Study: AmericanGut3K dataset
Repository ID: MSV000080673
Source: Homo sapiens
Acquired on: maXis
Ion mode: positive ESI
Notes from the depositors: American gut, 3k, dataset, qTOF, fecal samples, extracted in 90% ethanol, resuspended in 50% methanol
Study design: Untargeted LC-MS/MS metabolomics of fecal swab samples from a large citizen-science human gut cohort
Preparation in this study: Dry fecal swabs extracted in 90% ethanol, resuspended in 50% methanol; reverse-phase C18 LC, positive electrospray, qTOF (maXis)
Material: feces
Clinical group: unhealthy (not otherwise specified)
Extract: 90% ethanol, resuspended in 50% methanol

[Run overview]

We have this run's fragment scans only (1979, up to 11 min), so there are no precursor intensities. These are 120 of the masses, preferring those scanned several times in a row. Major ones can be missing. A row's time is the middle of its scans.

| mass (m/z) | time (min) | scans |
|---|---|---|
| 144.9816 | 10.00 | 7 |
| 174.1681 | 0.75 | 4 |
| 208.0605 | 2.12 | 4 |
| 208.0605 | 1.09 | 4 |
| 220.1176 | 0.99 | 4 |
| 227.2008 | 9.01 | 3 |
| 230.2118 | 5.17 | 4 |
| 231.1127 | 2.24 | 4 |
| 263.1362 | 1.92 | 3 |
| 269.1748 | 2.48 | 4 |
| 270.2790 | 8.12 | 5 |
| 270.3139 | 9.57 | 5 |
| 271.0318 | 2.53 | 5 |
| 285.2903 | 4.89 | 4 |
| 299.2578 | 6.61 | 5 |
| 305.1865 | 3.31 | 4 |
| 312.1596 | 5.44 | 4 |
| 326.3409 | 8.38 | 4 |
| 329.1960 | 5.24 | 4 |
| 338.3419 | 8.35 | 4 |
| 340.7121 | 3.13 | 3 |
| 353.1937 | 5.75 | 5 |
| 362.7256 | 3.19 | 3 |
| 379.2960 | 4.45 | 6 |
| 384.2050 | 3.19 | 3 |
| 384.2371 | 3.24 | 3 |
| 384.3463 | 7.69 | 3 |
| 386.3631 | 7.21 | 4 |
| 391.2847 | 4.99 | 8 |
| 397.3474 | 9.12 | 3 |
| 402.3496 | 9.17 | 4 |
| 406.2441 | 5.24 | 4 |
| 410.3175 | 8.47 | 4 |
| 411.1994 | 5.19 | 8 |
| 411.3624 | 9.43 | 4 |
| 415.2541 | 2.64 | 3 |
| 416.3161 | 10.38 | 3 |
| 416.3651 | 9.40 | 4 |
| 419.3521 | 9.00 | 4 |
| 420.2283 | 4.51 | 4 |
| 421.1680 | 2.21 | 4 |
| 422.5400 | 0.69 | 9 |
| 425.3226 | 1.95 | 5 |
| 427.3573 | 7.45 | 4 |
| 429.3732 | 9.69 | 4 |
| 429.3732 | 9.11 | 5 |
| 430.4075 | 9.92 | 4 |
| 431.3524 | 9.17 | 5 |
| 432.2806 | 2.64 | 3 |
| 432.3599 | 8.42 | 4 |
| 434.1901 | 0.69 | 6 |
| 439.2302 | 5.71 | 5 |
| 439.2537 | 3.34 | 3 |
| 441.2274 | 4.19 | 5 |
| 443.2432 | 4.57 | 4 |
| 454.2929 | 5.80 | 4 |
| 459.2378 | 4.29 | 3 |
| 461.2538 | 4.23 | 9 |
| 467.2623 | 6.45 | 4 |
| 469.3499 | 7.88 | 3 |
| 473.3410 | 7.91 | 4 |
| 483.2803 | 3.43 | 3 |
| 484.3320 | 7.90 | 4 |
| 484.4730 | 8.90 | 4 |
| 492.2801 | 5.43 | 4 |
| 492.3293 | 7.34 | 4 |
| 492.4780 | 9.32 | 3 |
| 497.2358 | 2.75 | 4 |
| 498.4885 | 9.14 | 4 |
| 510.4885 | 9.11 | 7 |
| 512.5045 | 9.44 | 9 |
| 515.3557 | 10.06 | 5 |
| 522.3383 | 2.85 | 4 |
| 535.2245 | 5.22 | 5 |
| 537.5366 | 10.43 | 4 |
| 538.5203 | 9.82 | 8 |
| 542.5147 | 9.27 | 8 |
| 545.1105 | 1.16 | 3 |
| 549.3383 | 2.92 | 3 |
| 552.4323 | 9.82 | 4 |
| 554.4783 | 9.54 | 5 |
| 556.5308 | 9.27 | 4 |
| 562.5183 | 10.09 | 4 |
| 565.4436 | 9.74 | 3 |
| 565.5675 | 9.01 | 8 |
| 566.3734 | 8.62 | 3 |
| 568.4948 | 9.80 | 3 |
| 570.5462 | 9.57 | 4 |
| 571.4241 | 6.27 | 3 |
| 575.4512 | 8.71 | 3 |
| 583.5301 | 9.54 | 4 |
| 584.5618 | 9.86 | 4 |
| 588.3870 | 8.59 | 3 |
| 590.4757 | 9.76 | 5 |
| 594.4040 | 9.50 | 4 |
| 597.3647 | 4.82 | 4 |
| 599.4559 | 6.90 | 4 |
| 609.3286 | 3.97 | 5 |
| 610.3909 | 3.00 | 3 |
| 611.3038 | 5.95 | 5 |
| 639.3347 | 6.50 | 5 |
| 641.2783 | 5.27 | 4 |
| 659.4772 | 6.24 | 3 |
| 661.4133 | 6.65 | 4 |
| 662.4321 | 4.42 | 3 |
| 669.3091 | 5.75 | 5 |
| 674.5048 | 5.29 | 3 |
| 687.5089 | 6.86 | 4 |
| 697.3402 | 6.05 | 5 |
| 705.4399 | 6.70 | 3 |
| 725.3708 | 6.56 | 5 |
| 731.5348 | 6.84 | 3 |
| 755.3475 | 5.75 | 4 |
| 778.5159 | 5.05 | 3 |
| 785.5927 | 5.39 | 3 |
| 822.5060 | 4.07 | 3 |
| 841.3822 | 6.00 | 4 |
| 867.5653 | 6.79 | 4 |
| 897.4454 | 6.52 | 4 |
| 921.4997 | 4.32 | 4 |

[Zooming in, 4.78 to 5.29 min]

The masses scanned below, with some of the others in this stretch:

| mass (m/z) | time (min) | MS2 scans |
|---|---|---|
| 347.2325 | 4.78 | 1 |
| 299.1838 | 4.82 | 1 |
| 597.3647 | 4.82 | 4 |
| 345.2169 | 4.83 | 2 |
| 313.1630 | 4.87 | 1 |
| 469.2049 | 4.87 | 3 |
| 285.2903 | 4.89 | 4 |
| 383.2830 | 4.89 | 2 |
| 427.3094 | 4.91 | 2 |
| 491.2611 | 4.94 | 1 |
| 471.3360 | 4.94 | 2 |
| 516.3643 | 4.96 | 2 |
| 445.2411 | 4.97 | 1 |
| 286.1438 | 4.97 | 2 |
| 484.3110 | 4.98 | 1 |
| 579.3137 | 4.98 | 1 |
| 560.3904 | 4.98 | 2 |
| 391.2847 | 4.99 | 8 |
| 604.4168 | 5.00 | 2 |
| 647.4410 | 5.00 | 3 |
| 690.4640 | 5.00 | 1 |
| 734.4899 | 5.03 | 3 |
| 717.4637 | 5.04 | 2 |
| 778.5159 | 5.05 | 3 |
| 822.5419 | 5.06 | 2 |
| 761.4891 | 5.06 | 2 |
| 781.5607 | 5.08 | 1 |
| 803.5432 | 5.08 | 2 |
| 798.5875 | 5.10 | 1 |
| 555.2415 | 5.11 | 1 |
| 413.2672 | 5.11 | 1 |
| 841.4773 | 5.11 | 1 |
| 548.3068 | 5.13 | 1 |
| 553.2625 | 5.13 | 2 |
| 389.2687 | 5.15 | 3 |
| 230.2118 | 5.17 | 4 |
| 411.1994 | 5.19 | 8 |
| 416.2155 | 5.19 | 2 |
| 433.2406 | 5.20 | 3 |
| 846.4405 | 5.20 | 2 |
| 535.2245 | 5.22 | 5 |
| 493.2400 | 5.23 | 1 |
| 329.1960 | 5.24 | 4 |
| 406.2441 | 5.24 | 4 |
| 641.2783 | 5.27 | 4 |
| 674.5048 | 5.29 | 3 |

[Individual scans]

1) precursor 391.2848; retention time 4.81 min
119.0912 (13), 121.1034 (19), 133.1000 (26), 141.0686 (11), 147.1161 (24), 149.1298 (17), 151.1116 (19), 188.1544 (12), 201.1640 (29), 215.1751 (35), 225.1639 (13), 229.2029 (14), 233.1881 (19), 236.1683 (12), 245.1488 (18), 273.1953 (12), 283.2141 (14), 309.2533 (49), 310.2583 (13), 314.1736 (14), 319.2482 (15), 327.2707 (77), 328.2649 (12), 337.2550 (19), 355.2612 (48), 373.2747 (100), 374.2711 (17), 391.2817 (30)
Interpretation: The ion is C24H39O4+.

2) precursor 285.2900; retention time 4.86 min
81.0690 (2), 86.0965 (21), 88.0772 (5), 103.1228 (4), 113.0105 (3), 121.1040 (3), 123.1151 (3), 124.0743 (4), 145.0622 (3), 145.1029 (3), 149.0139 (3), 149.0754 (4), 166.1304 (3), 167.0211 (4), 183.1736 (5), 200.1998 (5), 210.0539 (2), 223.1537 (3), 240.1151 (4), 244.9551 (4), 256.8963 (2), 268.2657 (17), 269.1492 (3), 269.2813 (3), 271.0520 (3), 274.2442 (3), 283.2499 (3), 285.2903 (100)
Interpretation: Likely formula C17H36N2O ([M+H]+, ion C17H37N2O+).

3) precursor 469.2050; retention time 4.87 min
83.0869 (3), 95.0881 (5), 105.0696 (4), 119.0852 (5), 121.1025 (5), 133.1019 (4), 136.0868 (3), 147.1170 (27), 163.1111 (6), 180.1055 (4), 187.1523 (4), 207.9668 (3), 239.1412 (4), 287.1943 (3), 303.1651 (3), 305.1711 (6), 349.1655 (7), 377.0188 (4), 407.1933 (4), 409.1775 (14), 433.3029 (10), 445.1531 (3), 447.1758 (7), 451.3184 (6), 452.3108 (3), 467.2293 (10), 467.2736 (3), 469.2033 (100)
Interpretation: Tentative composition C21H34NaO10+. This scan alone may not settle the call.

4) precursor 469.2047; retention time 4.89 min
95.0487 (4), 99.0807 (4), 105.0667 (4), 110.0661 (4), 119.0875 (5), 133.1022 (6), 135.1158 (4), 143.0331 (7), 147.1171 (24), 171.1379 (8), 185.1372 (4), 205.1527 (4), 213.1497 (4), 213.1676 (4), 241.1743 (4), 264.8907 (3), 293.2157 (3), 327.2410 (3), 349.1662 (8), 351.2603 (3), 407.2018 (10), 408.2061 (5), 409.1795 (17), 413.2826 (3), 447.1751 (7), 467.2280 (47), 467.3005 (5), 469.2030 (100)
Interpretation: Tentative composition C21H34NaO10+.

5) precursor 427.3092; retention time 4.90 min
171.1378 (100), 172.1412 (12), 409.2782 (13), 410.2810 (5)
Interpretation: By mass alone: 171.1378 C10H19O2+. Ranked ion formulas (unconfirmed): C22H43N4O2S+, score 0.18.

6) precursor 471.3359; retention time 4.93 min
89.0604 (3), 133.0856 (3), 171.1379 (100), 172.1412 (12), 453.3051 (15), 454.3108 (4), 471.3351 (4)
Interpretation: By mass alone: 171.1379 C10H19O2+. Ranked ion formulas (unconfirmed): C24H47N4O3S+, score 0.50.

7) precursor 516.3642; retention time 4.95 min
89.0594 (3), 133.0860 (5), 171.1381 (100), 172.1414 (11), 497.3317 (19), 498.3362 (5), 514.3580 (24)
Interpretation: By mass alone: 171.1381 C10H19O2+. Ranked ion formulas (unconfirmed): C26H50N3O7+, score 0.18.

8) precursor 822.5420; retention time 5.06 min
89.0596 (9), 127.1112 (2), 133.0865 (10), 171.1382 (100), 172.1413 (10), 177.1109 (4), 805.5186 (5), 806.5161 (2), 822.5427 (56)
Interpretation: [M+NH4]+ of C38H76O17, probably CCCCCCCC(=O)OCCOCCOCCOCCOCCOCCOCCOCCOCCOCCOCCOCCOCCOCCOCCO. Class: Fatty Acyls.
Candidates for C38H76O17 [M+NH4]+, with the chance of each:
  0.73 CCCCCCCC(=O)OCCOCCOCCOCCOCCOCCOCCOCCOCCOCCOCCOCCOCCOCCOCCO
  0.04 CCCCC(CC)C(=O)OCCOCCOCCOCCOCCOCCOCCOCCOCCOCCOCCOCCOCCOCCOCCO
  0.23 not listed
Fragment ions:
  m/z 89.0596 C4H9O2+
  m/z 133.0865 C6H13O3+
  m/z 171.1382 C10H19O2+
  m/z 822.5427 C38H80NO17+ precursor

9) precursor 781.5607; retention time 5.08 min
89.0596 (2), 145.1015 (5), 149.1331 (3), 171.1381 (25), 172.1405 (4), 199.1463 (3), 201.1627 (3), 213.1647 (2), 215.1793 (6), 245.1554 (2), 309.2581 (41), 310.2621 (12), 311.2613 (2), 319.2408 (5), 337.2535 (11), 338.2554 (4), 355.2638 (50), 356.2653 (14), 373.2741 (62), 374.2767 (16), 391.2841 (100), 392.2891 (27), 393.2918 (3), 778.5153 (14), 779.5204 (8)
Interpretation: The ion is C48H77O8+. Class: Steroids and steroid derivatives.
Fragment ions:
  m/z 145.1015 C11H13+
  m/z 171.1381 C10H19O2+
  m/z 215.1793 C16H23+
  m/z 309.2581 C23H33+
  m/z 337.2535 C24H33O+
  m/z 355.2638 C24H35O2+
  m/z 373.2741 C24H37O3+
  m/z 391.2841 C24H39O4+

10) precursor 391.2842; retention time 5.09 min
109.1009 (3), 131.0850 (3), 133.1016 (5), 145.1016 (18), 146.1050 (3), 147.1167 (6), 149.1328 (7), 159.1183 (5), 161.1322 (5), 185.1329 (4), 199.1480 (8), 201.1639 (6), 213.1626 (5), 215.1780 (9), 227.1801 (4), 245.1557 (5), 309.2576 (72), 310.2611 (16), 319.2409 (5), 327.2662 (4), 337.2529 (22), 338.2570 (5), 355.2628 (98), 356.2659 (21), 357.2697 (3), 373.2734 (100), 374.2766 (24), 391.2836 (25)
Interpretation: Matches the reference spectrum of 12-Ketolithocholic acid. Formula C24H38O4, ion [M+H]+, structure CC(CCC(=O)O)C1CCC2C3CCC4CC(O)CCC4(C)C3CC(=O)C12C. Compound class: Lipids and lipid-like molecules > Steroids and steroid derivatives.
Fragment ions:
  m/z 145.1016 C11H13+
  m/z 149.1328 C11H17+
  m/z 161.1322 C12H17+
  m/z 199.1480 C15H19+ (C9H20O4 lost)
  m/z 201.1639 C15H21+ (C9H18O4 lost)
  m/z 227.1801 C17H23+ (C7H16O4 lost)
  m/z 309.2576 C23H33+
  m/z 319.2409 C24H31+
  m/z 337.2529 C24H33O+ (3 H2O lost)
  m/z 355.2628 C24H35O2+ (2 H2O lost)
  m/z 373.2734 C24H37O3+ (H2O lost)
  m/z 391.2836 C24H39O4+ precursor

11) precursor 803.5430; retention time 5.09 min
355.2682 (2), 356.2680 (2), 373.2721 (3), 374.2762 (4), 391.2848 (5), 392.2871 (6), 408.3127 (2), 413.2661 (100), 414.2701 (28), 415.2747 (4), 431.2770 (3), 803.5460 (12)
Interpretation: The ion is C48H76NaO8+. Class: Steroids and steroid derivatives.
Fragment ions:
  m/z 391.2848 C24H39O4+
  m/z 413.2661 C24H38NaO4+
  m/z 803.5460 C48H76NaO8+ precursor

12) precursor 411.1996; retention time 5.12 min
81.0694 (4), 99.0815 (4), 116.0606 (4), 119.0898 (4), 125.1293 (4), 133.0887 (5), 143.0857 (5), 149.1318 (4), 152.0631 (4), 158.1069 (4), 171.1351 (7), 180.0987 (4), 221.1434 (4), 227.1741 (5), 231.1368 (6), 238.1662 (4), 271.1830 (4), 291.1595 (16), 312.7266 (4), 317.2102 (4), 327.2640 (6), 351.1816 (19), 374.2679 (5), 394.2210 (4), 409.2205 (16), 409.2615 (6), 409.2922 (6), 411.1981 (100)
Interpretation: Tentative composition C19H32NaO8+. This scan alone may not settle the call.

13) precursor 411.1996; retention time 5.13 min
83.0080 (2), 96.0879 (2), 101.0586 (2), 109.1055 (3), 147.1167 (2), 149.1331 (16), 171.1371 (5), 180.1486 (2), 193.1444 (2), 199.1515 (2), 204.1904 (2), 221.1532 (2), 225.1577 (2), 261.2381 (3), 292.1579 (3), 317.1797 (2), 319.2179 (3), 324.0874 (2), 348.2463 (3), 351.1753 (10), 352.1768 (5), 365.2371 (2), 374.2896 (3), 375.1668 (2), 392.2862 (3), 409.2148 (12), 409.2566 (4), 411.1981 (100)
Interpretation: Tentative composition C19H32NaO8+. This scan alone may not settle the call.

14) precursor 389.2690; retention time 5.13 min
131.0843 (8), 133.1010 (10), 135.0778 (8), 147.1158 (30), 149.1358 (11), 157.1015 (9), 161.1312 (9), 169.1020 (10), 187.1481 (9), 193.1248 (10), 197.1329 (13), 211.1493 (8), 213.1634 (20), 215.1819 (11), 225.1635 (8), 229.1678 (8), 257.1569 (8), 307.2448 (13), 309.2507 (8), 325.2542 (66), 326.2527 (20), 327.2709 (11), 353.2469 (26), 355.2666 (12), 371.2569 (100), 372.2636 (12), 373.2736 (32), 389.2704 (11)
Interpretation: The ion is C24H37O4+.

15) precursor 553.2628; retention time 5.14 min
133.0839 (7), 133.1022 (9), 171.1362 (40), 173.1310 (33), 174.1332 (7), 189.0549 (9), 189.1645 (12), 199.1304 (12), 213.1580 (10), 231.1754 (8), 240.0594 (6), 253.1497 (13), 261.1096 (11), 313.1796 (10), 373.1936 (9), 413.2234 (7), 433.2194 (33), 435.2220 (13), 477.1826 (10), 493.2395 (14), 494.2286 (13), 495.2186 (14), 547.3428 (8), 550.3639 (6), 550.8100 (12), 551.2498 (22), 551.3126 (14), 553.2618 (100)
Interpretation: Tentative composition C26H42NaO11+. This scan alone may not settle the call.

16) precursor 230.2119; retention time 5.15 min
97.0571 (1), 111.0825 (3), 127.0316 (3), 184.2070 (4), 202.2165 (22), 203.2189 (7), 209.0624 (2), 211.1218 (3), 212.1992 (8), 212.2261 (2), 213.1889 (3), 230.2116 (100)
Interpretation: The ion is C13H28NO2+. This scan alone may not settle the call.

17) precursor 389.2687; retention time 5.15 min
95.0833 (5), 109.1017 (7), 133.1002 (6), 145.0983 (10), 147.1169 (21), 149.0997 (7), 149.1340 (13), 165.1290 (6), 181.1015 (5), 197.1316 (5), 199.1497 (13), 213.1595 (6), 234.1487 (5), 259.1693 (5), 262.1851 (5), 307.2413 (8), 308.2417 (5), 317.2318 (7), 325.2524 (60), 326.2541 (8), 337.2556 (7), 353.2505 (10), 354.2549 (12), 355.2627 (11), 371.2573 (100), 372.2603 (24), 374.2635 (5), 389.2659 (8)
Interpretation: Likely formula C24H36O4 ([M+H]+, ion C24H37O4+). Class: Steroids and steroid derivatives.
Candidates for C24H36O4 [M+H]+, with the chance of each:
  0.32 3,12-Diketocholanic acid, CC(CCC(=O)O)C1CCC2C3CCC4CC(=O)CCC4(C)C3CC(=O)C12C
  0.05 7,12-Dioxo-5beta-cholan-24-oic acid, CC(CCC(=O)O)C1CCC2C3C(=O)CC4CCCCC4(C)C3CC(=O)C12C
  0.63 not listed
Fragment ions:
  m/z 109.1017 C8H13+
  m/z 133.1002 C10H13+
  m/z 147.1169 C11H15+
  m/z 181.1015 C14H13+
  m/z 197.1316 C15H17+ (C9H20O4 lost)
  m/z 259.1693 C17H23O2+ (C7H14O2 lost)
  m/z 307.2413 C23H31+
  m/z 325.2524 C23H33O+ (CH2O2 + H2O lost)
  m/z 354.2549 C24H34O2+•
  m/z 371.2573 C24H35O3+ (H2O lost)
  m/z 389.2659 C24H37O4+ precursor

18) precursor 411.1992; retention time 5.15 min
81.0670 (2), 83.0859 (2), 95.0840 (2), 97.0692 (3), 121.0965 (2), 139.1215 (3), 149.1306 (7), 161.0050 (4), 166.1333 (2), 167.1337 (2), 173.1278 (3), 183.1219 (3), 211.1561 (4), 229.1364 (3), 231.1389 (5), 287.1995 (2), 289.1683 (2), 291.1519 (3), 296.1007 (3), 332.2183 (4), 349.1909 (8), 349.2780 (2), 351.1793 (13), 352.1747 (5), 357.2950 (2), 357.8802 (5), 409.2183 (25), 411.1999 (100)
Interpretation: Tentative composition C19H32NaO8+.

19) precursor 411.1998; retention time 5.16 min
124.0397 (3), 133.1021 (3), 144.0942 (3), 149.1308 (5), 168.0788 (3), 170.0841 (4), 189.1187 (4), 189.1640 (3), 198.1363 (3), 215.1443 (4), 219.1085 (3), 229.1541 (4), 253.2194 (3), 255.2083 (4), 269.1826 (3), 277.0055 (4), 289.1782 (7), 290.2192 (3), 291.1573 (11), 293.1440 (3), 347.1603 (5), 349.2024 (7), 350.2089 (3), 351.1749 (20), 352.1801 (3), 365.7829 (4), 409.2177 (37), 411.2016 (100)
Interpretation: By mass alone: 124.0397 C6H6NO2+.

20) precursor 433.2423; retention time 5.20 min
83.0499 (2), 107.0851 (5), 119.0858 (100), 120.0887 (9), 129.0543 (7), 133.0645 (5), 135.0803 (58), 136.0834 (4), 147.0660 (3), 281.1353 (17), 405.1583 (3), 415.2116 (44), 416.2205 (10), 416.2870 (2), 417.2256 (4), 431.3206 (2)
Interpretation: By mass alone: 135.0803 C9H11O+, 129.0543 C6H9O3+, 119.0858 C9H11+.

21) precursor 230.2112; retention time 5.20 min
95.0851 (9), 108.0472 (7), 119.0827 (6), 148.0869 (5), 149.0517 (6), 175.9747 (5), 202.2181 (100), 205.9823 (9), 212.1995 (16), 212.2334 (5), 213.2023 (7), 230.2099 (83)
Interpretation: Losses from the precursor: H2O to 212.1995.

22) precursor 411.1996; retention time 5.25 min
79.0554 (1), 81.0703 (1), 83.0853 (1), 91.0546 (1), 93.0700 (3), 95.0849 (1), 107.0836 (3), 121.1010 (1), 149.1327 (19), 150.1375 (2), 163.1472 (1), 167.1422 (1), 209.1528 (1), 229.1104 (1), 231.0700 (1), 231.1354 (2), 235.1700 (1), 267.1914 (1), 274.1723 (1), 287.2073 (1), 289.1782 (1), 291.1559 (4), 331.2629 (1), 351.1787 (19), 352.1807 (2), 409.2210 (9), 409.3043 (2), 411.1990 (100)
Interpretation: Likely formula C19H32O8 ([M+Na]+, ion C19H32NaO8+). Class: Carboxylic acids and derivatives.
Fragment ions:
  m/z 81.0703 C6H9+
  m/z 83.0853 C6H11+
  m/z 91.0546 C7H7+
  m/z 93.0700 C7H9+
  m/z 121.1010 C9H13+
  m/z 149.1327 C11H17+
  m/z 231.1354 C13H20NaO2+ (C6H12O6 lost)
  m/z 235.1700 C15H23O2+ (C4H9NaO6 lost)
  m/z 291.1559 C15H24NaO4+ (C4H8O4 lost)
  m/z 351.1787 C17H28NaO6+ (C2H4O2 lost)
  m/z 411.1990 C19H32NaO8+ precursor

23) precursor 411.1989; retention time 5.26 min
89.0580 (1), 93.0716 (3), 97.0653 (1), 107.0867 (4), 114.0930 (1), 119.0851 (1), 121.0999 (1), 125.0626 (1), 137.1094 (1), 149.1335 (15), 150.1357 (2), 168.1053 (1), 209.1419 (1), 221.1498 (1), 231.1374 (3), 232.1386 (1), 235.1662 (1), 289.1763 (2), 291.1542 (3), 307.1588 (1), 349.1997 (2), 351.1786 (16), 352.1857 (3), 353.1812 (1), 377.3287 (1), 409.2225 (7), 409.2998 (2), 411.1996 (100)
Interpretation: Tentative composition C19H32NaO8+. This scan alone may not settle the call.

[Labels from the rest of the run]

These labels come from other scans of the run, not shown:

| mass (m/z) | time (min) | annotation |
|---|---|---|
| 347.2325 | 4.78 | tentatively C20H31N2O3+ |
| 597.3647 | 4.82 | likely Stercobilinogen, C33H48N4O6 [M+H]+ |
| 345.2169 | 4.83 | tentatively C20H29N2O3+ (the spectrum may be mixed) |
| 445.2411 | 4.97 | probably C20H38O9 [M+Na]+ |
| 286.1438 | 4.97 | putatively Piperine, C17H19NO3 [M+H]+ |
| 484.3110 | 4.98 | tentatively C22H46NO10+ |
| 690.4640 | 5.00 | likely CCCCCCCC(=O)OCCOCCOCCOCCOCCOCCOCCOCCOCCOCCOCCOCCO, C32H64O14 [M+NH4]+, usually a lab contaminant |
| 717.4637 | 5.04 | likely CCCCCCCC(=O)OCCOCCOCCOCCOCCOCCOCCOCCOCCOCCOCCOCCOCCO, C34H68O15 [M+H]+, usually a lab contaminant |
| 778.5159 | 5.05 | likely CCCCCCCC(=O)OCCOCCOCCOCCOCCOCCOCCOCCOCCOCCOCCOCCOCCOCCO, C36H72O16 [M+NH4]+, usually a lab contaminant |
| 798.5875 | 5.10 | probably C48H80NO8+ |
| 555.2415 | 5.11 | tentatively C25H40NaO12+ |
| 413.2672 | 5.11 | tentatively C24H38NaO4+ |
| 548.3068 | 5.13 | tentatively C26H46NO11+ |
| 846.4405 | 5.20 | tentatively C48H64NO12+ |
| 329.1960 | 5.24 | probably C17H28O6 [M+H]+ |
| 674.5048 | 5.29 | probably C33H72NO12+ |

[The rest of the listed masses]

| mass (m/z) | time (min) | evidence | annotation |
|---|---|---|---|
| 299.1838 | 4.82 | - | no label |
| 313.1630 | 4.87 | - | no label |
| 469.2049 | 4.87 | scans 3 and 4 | tentatively C21H34NaO10+ |
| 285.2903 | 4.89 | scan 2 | probably C17H36N2O [M+H]+ |
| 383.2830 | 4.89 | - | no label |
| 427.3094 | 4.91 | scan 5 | no label |
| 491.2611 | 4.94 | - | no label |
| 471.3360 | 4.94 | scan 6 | no label |
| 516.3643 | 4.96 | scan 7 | no label |
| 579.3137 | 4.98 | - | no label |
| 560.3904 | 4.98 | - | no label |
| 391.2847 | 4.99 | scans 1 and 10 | putatively 12-Ketolithocholic acid, C24H38O4 [M+H]+ |
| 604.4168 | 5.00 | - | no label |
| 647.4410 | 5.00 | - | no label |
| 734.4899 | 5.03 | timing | probably [M+NH4]+ of the molecule that gives 717.4637 (C34H68O15), usually a lab contaminant |
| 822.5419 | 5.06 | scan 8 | likely CCCCCCCC(=O)OCCOCCOCCOCCOCCOCCOCCOCCOCCOCCOCCOCCOCCOCCOCCO, C38H76O17 [M+NH4]+, usually a lab contaminant |
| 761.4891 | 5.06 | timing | probably [M+H]+ of the molecule that gives 778.5159 (C36H72O16), usually a lab contaminant |
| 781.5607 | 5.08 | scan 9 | C48H77O8+ |
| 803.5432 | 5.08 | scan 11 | C48H76NaO8+ |
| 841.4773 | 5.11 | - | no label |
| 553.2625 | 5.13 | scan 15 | tentatively C26H42NaO11+ |
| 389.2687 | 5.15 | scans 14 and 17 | probably C24H36O4 [M+H]+ |
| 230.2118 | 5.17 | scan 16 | probably C13H28NO2+ |
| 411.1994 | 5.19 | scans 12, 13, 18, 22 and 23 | probably C19H32O8 [M+Na]+ |
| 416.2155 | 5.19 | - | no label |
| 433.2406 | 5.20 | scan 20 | no label |
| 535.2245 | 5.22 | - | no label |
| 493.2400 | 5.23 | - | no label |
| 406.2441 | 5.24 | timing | probably [M+NH4]+ of the molecule that gives 411.1994 (C19H32O8) |
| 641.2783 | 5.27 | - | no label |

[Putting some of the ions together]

- At 5.04 min, 2 masses probably come from one molecule, likely CCCCCCCC(=O)OCCOCCOCCOCCOCCOCCOCCOCCOCCOCCOCCOCCOCCO (C34H68O15), usually a lab contaminant: 717.4637 [M+H]+ and 734.4899 [M+NH4]+.
- At 5.05 min, 2 masses probably come from one molecule, likely CCCCCCCC(=O)OCCOCCOCCOCCOCCOCCOCCOCCOCCOCCOCCOCCOCCOCCO (C36H72O16), usually a lab contaminant: 778.5159 [M+NH4]+ and 761.4891 [M+H]+.
- At 5.19 min, 2 masses probably come from one molecule, C19H32O8: 411.1994 [M+Na]+ and 406.2441 [M+NH4]+.